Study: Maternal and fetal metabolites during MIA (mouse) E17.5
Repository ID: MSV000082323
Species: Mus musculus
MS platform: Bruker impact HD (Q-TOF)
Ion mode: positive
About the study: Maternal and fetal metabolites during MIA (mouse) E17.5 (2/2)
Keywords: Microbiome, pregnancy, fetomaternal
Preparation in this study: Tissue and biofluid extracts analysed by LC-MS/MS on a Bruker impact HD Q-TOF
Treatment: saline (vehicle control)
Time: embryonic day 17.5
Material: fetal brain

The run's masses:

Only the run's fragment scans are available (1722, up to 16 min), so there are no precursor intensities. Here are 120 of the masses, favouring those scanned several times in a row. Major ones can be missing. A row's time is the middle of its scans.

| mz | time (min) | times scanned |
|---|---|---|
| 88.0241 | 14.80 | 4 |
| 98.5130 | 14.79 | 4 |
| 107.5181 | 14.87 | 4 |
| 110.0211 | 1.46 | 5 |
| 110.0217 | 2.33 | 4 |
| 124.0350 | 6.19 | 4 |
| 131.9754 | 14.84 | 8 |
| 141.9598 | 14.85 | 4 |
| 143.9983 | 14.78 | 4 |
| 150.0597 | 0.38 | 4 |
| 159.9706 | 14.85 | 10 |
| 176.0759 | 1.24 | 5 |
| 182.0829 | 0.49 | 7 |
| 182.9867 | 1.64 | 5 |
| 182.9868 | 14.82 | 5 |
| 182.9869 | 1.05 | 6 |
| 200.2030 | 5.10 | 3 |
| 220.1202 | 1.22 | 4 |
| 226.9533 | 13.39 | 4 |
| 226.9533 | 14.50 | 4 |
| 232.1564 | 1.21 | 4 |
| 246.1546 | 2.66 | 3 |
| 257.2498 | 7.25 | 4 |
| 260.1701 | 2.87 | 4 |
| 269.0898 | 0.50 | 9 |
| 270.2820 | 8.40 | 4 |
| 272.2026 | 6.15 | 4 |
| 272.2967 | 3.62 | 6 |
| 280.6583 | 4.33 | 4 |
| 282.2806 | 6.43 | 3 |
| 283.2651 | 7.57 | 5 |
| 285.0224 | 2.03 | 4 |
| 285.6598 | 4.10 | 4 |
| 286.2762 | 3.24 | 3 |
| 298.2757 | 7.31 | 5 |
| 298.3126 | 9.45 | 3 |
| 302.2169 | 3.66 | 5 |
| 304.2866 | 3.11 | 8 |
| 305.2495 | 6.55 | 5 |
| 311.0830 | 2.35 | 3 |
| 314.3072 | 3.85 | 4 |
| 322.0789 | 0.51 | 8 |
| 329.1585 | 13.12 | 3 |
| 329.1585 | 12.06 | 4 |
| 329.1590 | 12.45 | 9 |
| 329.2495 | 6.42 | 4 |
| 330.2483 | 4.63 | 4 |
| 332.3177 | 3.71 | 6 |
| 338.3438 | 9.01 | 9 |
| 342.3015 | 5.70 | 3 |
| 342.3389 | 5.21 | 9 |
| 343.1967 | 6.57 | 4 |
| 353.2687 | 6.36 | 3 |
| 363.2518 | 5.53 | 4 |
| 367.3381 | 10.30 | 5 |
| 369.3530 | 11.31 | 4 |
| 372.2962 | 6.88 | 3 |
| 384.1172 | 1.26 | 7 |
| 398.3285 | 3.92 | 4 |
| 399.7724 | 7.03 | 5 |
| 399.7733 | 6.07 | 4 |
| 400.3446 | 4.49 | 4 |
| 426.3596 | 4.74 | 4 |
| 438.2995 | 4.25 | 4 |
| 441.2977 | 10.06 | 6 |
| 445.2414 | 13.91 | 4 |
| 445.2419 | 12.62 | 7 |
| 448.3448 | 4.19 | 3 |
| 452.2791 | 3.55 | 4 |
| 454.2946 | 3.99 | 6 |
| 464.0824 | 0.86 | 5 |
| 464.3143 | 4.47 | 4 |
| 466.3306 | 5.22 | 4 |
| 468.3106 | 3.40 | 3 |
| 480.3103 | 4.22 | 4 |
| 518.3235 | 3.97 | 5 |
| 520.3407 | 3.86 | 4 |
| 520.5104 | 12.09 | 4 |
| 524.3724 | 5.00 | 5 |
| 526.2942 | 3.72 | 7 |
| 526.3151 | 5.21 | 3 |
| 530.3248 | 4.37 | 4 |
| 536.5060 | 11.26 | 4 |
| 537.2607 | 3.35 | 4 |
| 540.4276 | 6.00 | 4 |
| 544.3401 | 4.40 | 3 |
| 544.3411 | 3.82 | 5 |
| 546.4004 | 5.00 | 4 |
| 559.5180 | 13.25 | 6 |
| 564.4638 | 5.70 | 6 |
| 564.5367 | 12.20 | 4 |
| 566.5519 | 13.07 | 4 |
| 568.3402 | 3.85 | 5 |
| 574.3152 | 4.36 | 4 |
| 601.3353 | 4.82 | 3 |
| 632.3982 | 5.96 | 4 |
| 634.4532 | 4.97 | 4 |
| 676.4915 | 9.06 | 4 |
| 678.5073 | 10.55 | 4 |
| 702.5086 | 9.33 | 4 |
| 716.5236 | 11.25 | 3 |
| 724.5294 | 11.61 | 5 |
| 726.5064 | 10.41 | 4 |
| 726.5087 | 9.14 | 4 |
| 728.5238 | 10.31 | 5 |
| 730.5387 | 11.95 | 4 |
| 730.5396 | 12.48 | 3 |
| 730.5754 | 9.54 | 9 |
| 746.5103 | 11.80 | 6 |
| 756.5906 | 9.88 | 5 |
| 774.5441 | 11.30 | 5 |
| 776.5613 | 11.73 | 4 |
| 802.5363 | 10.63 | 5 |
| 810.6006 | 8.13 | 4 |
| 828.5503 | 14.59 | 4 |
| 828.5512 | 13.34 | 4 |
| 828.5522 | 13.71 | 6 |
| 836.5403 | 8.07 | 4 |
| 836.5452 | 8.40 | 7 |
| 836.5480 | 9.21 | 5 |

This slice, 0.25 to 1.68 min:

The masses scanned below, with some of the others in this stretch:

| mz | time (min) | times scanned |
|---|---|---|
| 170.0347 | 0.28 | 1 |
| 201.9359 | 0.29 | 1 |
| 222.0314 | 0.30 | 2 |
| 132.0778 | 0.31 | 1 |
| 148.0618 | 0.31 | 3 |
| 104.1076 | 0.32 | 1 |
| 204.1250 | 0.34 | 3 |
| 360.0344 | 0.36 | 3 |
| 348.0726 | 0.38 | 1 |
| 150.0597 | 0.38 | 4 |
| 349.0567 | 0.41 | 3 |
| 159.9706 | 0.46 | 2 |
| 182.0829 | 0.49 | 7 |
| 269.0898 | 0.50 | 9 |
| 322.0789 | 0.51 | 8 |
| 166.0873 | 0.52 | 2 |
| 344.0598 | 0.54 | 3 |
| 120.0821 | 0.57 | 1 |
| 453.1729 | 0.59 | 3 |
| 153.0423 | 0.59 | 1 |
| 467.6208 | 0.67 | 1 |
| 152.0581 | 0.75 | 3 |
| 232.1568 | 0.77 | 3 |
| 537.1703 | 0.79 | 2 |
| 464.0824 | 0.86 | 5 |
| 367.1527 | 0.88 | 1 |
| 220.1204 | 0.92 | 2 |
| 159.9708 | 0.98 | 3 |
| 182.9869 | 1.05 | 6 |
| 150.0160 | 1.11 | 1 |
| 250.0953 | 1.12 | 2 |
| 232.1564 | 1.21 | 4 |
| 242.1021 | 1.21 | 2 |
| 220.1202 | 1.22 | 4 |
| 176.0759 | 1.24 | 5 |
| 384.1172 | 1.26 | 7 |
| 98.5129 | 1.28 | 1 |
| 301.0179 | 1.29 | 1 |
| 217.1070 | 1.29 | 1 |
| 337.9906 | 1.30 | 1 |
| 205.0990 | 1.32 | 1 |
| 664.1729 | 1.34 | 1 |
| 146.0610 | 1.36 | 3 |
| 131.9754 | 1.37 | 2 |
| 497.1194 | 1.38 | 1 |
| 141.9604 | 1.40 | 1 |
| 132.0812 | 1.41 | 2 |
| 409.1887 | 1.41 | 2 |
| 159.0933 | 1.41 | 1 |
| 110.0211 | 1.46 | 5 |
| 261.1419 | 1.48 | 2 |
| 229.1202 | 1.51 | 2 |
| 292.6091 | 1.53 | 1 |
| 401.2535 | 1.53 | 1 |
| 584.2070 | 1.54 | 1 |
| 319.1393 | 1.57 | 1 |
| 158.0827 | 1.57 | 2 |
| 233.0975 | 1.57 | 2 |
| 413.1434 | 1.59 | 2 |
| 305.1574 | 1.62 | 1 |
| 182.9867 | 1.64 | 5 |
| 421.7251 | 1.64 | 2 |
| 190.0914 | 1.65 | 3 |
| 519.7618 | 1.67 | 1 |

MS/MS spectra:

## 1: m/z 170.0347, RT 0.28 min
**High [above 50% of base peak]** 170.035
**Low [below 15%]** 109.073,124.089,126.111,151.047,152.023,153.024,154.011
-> Best ion formula, uncertain: C4H9KN3O2+. This ion alone may not settle the call.
Assigned peaks:
170.035 C4H9KN3O2+ (precursor)
152.023 C4H7KN3O+ (loss of H2O)

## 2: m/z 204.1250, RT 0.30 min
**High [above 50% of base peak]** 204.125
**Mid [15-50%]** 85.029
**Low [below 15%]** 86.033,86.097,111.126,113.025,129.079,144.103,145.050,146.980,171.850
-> Ion formula C9H18NO4+; adduct and structure open. Likely class: Carboxylic acids and derivatives.
Assigned peaks:
204.125 C9H18NO4+ (precursor)
145.050 C6H9O4+ (loss of C3H9N)
144.103 C7H14NO2+ (loss of C2H4O2)
85.029 C4H5O2+

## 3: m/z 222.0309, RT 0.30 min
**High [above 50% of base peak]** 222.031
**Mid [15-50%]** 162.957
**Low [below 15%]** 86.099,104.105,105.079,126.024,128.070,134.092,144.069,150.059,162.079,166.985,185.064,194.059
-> Best ion formula, uncertain: C5H14KNO4P+. This scan alone may not settle the call.

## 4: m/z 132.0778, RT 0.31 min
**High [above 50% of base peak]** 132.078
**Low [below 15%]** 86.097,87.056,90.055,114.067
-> Creatine, CN(CC(=O)O)C(=N)N; C4H9N3O2, [M+H]+. No standard was run. Likely class: Carboxylic acids and derivatives.
Assigned peaks:
132.078 C4H10N3O2+ (precursor)
114.067 C4H8N3O+ (loss of H2O)
90.055 C3H8NO2+ (loss of CH2N2)
87.056 C3H7N2O+ (loss of CH3NO)
Chance of each structure for C4H9N3O2 [M+H]+:
0.92 Creatine, CN(CC(=O)O)C(=N)N
0.08 other

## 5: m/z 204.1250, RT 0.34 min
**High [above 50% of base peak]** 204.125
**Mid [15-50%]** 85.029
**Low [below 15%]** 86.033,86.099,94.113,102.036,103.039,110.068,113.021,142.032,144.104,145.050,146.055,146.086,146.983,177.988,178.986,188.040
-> Ion formula C9H18NO4+; adduct and structure open. This scan alone may not settle the call.
Assigned peaks:
204.125 C9H18NO4+ (precursor)
145.050 C6H9O4+ (loss of C3H9N)
144.104 C7H14NO2+ (loss of C2H4O2)
103.039 C4H7O3+
85.029 C4H5O2+

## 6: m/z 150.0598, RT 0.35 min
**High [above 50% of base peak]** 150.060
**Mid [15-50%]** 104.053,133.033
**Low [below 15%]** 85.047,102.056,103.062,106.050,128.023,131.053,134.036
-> Methionine, CSCCC(N)C(=O)O; C5H11NO2S, [M+H]+. No standard was run. Likely class: Carboxylic acids and derivatives.
Assigned peaks:
150.060 C5H12NO2S+ (precursor)
133.033 C5H9O2S+ (loss of NH3)
104.053 C4H10NS+ (loss of CH2O2)
102.056 C4H8NO2+ (loss of CH4S)
Chance of each structure for C5H11NO2S [M+H]+:
0.91 Methionine, CSCCC(N)C(=O)O
0.09 other

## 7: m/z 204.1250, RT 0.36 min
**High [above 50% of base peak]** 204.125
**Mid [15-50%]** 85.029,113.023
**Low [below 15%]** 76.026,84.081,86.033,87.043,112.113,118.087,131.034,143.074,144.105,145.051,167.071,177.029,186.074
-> Ion formula C9H18NO4+; adduct and structure open. This scan alone may not settle the call.
Assigned peaks:
204.125 C9H18NO4+ (precursor)
145.051 C6H9O4+ (loss of C3H9N)
131.034 C5H7O4+ (loss of C4H11N)
118.087 C5H12NO2+ (loss of C4H6O2)
112.113 C7H14N+ (loss of C2H4O4)
85.029 C4H5O2+
84.081 C5H10N+

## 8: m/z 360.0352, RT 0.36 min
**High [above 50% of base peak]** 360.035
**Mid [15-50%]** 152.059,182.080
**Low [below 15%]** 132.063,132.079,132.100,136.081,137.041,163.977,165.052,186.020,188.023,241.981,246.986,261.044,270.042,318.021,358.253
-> Best ion formula, uncertain: C11H15KNO10+. This ion alone may not settle the call.

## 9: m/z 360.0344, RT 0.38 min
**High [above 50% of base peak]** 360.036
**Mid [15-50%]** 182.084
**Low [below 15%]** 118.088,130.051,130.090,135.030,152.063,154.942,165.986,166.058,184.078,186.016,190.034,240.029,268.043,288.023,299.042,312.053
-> Ion C11H15KNO10+, likely [M+K]+ of C11H15NO10; structure open. Likely class: Carboxylic acids and derivatives. This ion alone may not settle the call.
Assigned peaks:
360.036 C11H15KNO10+ (precursor)
240.029 C8H11KNO5+
182.084 C9H12NO3+
135.030 C4H7O5+
130.051 C5H8NO3+
118.088 C5H12NO2+

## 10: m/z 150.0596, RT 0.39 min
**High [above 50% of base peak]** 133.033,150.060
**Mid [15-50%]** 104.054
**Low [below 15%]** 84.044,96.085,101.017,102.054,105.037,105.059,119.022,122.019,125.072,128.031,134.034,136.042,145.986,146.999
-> [M+H]+ of C5H11NO2S, probably Methionine, CSCCC(N)C(=O)O. Likely class: Carboxylic acids and derivatives. This scan alone may not settle the call.
Assigned peaks:
150.060 C5H12NO2S+ (precursor)
133.033 C5H9O2S+ (loss of NH3)
104.054 C4H10NS+ (loss of CH2O2)
Chance of each structure for C5H11NO2S [M+H]+:
0.80 Methionine, CSCCC(N)C(=O)O
0.20 other

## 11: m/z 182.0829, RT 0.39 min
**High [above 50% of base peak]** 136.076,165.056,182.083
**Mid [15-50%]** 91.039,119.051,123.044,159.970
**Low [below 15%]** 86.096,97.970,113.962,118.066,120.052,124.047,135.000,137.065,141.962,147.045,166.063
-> Losses from the precursor: NH3 to 165.056. Fragments with one fitting formula: 118.066 C8H8N+. No formula scored well. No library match.

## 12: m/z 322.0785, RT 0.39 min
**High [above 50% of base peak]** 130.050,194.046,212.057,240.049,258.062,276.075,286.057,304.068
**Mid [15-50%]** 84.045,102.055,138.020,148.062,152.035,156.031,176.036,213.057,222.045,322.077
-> Ion C11H16NO10+, likely [M+H]+ of C11H15NO10; structure open. Likely class: Carboxylic acids and derivatives.
Assigned peaks:
322.077 C11H16NO10+ (precursor)
304.068 C11H14NO9+ (loss of H2O)
286.057 C11H12NO8+ (loss of 2 H2O)
276.075 C10H14NO8+ (loss of CH2O2)
258.062 C10H12NO7+ (loss of CH2O2 + H2O)
212.057 C9H10NO5+
194.046 C9H8NO4+
176.036 C9H6NO3+
156.031 C6H6NO4+
152.035 C7H6NO3+
148.062 C5H10NO4+
138.020 C6H4NO3+
130.050 C5H8NO3+
102.055 C4H8NO2+
84.045 C4H6NO+
Chance of each structure for C11H15NO10 [M+H]+:
0.37 O=C(O)CCC(NC(=O)CC(O)(CC(=O)O)C(=O)O)C(=O)O
0.11 O=C(O)CCC(NC(=O)C(O)(CC(=O)O)CC(=O)O)C(=O)O
0.06 NC(CCC(=O)O)C(=O)OC(CC(=O)O)(CC(=O)O)C(=O)O
0.46 other

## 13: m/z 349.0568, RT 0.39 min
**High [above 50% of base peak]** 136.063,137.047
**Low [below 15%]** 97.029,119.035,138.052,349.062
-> Tentatively Inosine-5'-monophosphate, O=c1nc[nH]c2c1ncn2C1OC(COP(=O)(O)O)C(O)C1O (C10H13N4O8P, [M+H]+). Likely class: Purine nucleotides.
Assigned peaks:
136.063 C4H10NO4+
97.029 C5H5O2+
Chance of each structure for C10H13N4O8P [M+H]+:
0.66 Inosine-5'-monophosphate, O=c1nc[nH]c2c1ncn2C1OC(COP(=O)(O)O)C(O)C1O
0.34 other

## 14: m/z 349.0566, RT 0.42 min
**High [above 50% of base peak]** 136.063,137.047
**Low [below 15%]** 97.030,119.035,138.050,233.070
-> Tentatively Inosine-5'-monophosphate, O=c1nc[nH]c2c1ncn2C1OC(COP(=O)(O)O)C(O)C1O (C10H13N4O8P, [M+H]+). Likely class: Purine nucleotides.
Assigned peaks:
97.030 C5H5O2+
Chance of each structure for C10H13N4O8P [M+H]+:
0.67 Inosine-5'-monophosphate, O=c1nc[nH]c2c1ncn2C1OC(COP(=O)(O)O)C(O)C1O
0.33 other

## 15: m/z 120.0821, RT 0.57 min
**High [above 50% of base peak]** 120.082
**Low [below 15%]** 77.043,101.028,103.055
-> Ion formula C8H10N+; adduct and structure open. May be an in-source fragment.
Assigned peaks:
120.082 C8H10N+ (precursor)
103.055 C8H7+ (loss of NH3)

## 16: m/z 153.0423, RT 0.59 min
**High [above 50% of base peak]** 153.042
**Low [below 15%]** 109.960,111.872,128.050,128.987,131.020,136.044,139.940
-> Best ion formula, uncertain: C5H5N4O2+. This scan alone may not settle the call.

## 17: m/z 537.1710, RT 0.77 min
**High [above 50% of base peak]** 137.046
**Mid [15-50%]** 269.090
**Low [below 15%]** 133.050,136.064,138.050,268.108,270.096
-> Ion formula C20H25N8O10+; adduct and structure open. Likely class: Purine nucleosides.
Assigned peaks:
136.064 C5H6N5+

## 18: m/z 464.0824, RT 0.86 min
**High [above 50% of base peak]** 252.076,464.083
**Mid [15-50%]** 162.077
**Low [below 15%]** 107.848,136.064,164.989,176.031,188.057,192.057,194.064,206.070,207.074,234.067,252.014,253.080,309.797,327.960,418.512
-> [M+H]+ of C14H18N5O11P. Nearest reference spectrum 2-[[9-[(2S,3S,4R,5R)-3,4-dihydroxy-5-(phosphonooxymethyl)oxolan-2-yl]purin-6-yl]amino]butanedioic acid, O=C(O)CC(Nc1ncnc2c1ncn2C1OC(COP(=O)(O)O)C(O)C1O)C(=O)O; the fit is partial, so an isomer is as likely. Belongs to Nucleosides, nucleotides, and analogues / Purine nucleotides.

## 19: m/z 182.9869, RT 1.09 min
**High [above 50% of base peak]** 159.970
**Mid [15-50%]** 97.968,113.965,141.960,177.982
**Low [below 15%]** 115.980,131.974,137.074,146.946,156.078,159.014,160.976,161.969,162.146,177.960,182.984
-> Likely inorganic or metal-containing ion.

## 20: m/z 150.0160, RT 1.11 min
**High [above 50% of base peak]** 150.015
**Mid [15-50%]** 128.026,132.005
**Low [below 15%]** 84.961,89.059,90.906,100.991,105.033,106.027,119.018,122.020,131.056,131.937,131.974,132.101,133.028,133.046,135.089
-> Losses from the precursor: H2O to 132.005, CO2 to 106.027. No formula scored well. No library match.

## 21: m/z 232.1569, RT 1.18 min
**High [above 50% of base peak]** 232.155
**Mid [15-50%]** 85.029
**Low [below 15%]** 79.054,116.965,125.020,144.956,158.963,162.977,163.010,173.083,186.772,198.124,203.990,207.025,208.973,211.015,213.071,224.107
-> Ion formula C11H22NO4+; adduct and structure open. This scan alone may not settle the call.

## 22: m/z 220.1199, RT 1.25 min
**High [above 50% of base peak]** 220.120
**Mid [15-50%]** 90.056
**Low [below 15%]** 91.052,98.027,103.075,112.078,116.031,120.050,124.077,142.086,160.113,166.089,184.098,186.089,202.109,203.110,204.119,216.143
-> Formula C9H17NO5, ion [M+H]+. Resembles pantothenic acid (CC(C)(CO)C(O)C(=O)NCCC(=O)O) but not peak for peak; possibly an isomer. (Organic oxygen compounds > Organooxygen compounds).
Assigned peaks:
220.120 C9H18NO5+ (precursor)
202.109 C9H16NO4+ (loss of H2O)
184.098 C9H14NO3+ (loss of 2 H2O)
166.089 C9H12NO2+ (loss of 3 H2O)
142.086 C7H12NO2+ (loss of C2H6O3)
124.077 C7H10NO+
103.075 C5H11O2+
90.056 C3H8NO2+

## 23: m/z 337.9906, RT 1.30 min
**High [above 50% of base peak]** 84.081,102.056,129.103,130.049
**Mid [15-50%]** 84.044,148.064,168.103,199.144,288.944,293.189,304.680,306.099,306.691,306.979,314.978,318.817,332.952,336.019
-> Fragments with one fitting formula: 102.056 C4H8NO2+, 84.081 C5H10N+. Often a marker: 84.081 (lysine or pipecolate immonium); isomers are possible. No formula scored well. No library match.

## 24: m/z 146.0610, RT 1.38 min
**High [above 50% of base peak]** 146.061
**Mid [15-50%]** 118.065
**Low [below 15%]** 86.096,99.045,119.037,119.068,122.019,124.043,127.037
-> Ion formula C9H8NO+; adduct and structure open. Likely class: Indoles and derivatives. May be an in-source fragment.
Assigned peaks:
146.061 C9H8NO+ (precursor)
118.065 C8H8N+ (loss of CO)

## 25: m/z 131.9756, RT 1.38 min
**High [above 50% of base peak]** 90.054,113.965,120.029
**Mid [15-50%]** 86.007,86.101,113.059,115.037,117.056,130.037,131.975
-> Losses from the precursor: H2O to 113.965. No formula scored well. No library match.

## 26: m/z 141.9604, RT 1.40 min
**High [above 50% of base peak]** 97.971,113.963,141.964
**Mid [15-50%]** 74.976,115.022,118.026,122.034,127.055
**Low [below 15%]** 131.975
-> Likely inorganic or metal-containing ion.

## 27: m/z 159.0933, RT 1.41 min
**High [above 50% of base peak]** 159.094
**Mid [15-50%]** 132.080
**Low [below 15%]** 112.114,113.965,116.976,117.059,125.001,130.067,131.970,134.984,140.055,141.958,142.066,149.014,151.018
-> Ion C10H11N2+, likely [M+H]+ of C10H10N2; structure open.

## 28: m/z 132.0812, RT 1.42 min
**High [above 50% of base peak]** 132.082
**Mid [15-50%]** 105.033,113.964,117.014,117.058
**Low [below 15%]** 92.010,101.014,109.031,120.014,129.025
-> Best ion formula, uncertain: C9H10N+.

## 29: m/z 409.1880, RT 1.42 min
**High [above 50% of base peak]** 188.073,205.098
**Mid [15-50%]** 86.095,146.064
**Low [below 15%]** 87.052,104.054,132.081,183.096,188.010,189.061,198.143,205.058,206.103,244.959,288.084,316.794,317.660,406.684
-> Best ion formula, uncertain: C22H25N4O4+.
Assigned peaks:
205.098 C11H13N2O2+
188.073 C11H10NO2+
132.081 C9H10N+

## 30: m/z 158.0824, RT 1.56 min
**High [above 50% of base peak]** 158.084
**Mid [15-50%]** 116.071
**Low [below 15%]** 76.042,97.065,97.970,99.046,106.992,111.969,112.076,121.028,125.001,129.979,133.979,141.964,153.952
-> Ion C7H12NO3+, likely [M+H]+ of C7H11NO3; structure open.
Assigned peaks:
158.084 C7H12NO3+ (precursor)
116.071 C5H10NO2+ (loss of C2H2O)
112.076 C6H10NO+ (loss of CH2O2)
99.046 C5H7O2+ (loss of C2H5NO)
97.065 C6H9O+ (loss of CH3NO2)
Chance of each structure for C7H11NO3 [M+H]+:
0.20 N-acetylproline, CC(=O)N1CCCC1C(=O)O
0.05 N-Acetyl-g-hydroxyvaline lactone, CC(=O)NC1C(=O)OCC1C
0.05 N-[(3S)-2-methyl-5-oxooxolan-3-yl]acetamide, CC(=O)NC1CC(=O)OC1C
0.70 other

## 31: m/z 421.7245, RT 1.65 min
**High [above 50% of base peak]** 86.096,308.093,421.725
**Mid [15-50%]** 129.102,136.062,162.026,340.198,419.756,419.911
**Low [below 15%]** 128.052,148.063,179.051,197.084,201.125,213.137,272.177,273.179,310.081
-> Fragments with one fitting formula: 86.096 C5H12N+. Often a marker: 86.096 (leucine or isoleucine immonium); isomers are possible. No formula scored well. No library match.

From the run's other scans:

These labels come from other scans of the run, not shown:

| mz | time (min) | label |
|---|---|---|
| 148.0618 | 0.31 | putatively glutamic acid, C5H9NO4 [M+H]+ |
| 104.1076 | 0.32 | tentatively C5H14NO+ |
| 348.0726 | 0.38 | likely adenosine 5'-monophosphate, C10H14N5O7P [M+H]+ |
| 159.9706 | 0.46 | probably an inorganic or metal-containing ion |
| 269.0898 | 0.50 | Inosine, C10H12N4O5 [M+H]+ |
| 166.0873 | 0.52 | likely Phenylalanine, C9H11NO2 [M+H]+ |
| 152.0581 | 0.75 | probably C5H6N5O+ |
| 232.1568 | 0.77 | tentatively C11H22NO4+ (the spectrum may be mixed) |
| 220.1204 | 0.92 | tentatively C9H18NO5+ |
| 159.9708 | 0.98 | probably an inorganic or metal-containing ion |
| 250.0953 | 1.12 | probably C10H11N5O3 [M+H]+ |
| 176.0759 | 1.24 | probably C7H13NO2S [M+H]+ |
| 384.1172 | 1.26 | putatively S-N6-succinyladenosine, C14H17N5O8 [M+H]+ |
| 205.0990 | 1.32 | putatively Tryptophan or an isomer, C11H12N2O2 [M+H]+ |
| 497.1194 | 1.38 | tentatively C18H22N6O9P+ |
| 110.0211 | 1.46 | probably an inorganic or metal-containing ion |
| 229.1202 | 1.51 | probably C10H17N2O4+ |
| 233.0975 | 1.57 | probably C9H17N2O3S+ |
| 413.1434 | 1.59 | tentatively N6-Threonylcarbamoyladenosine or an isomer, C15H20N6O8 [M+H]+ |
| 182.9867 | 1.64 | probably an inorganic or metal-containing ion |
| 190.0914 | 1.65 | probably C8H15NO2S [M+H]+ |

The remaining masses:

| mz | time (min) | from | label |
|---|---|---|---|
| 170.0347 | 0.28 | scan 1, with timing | probably [M+K]+ of the molecule that gives 132.0778 (Creatine) |
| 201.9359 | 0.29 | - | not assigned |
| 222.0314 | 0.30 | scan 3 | tentatively C5H14KNO4P+ |
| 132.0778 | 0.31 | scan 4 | Creatine, C4H9N3O2 [M+H]+ |
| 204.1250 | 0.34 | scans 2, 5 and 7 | C9H18NO4+ |
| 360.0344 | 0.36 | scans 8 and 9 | probably C11H15NO10 [M+K]+ |
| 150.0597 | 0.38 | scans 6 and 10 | Methionine, C5H11NO2S [M+H]+ |
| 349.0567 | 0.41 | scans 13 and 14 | tentatively Inosine-5'-monophosphate, C10H13N4O8P [M+H]+ |
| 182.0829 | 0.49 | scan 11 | not assigned |
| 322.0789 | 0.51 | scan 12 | probably C11H15NO10 [M+H]+ |
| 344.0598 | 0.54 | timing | probably [M+Na]+ of the molecule that gives 322.0789 (C11H15NO10) |
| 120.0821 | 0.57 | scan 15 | C8H10N+ |
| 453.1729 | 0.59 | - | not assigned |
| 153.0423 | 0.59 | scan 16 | tentatively C5H5N4O2+ |
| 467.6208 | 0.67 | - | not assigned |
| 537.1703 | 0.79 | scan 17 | C20H25N8O10+ |
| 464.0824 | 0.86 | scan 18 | tentatively 2-[[9-[(2S,3S,4R,5R)-3,4-dihydroxy-5-(phosphonooxymethyl)oxolan-2-yl]purin-6-yl]amino]butanedioic acid or an isomer, C14H18N5O11P [M+H]+ |
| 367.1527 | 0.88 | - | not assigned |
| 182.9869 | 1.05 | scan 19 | probably an inorganic or metal-containing ion |
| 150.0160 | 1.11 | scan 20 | not assigned |
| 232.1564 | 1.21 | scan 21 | probably C11H22NO4+ |
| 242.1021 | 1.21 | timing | probably [M+Na]+ of the molecule that gives 220.1202 (tentatively pantothenic acid or an isomer) |
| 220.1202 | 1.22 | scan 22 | tentatively pantothenic acid or an isomer, C9H17NO5 [M+H]+ |
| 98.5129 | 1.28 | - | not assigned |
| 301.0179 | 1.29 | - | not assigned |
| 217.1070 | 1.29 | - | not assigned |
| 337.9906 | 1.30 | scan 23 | not assigned |
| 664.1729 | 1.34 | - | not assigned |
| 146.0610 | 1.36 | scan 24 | C9H8NO+ |
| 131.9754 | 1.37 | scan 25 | not assigned |
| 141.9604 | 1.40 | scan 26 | probably an inorganic or metal-containing ion |
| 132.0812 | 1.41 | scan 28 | tentatively C9H10N+ |
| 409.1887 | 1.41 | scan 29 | tentatively C22H25N4O4+ |
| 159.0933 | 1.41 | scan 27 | probably C10H10N2 [M+H]+ |
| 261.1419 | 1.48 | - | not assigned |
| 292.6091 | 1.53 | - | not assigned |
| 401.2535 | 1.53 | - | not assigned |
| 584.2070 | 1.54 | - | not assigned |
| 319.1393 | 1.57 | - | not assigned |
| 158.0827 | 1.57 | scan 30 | probably C7H11NO3 [M+H]+ |
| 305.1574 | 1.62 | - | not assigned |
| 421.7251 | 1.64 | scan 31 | not assigned |
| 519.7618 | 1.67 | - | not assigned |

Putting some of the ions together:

- At 0.31 min, 2 masses probably come from one molecule, Creatine (C4H9N3O2): 132.0778 [M+H]+ and 170.0347 [M+K]+.
- At 0.51 min, 2 masses probably come from one molecule, C11H15NO10: 322.0789 [M+H]+ and 344.0598 [M+Na]+.
- At 1.22 min, 2 masses probably come from one molecule, tentatively pantothenic acid or an isomer (C9H17NO5): 220.1202 [M+H]+ and 242.1021 [M+Na]+.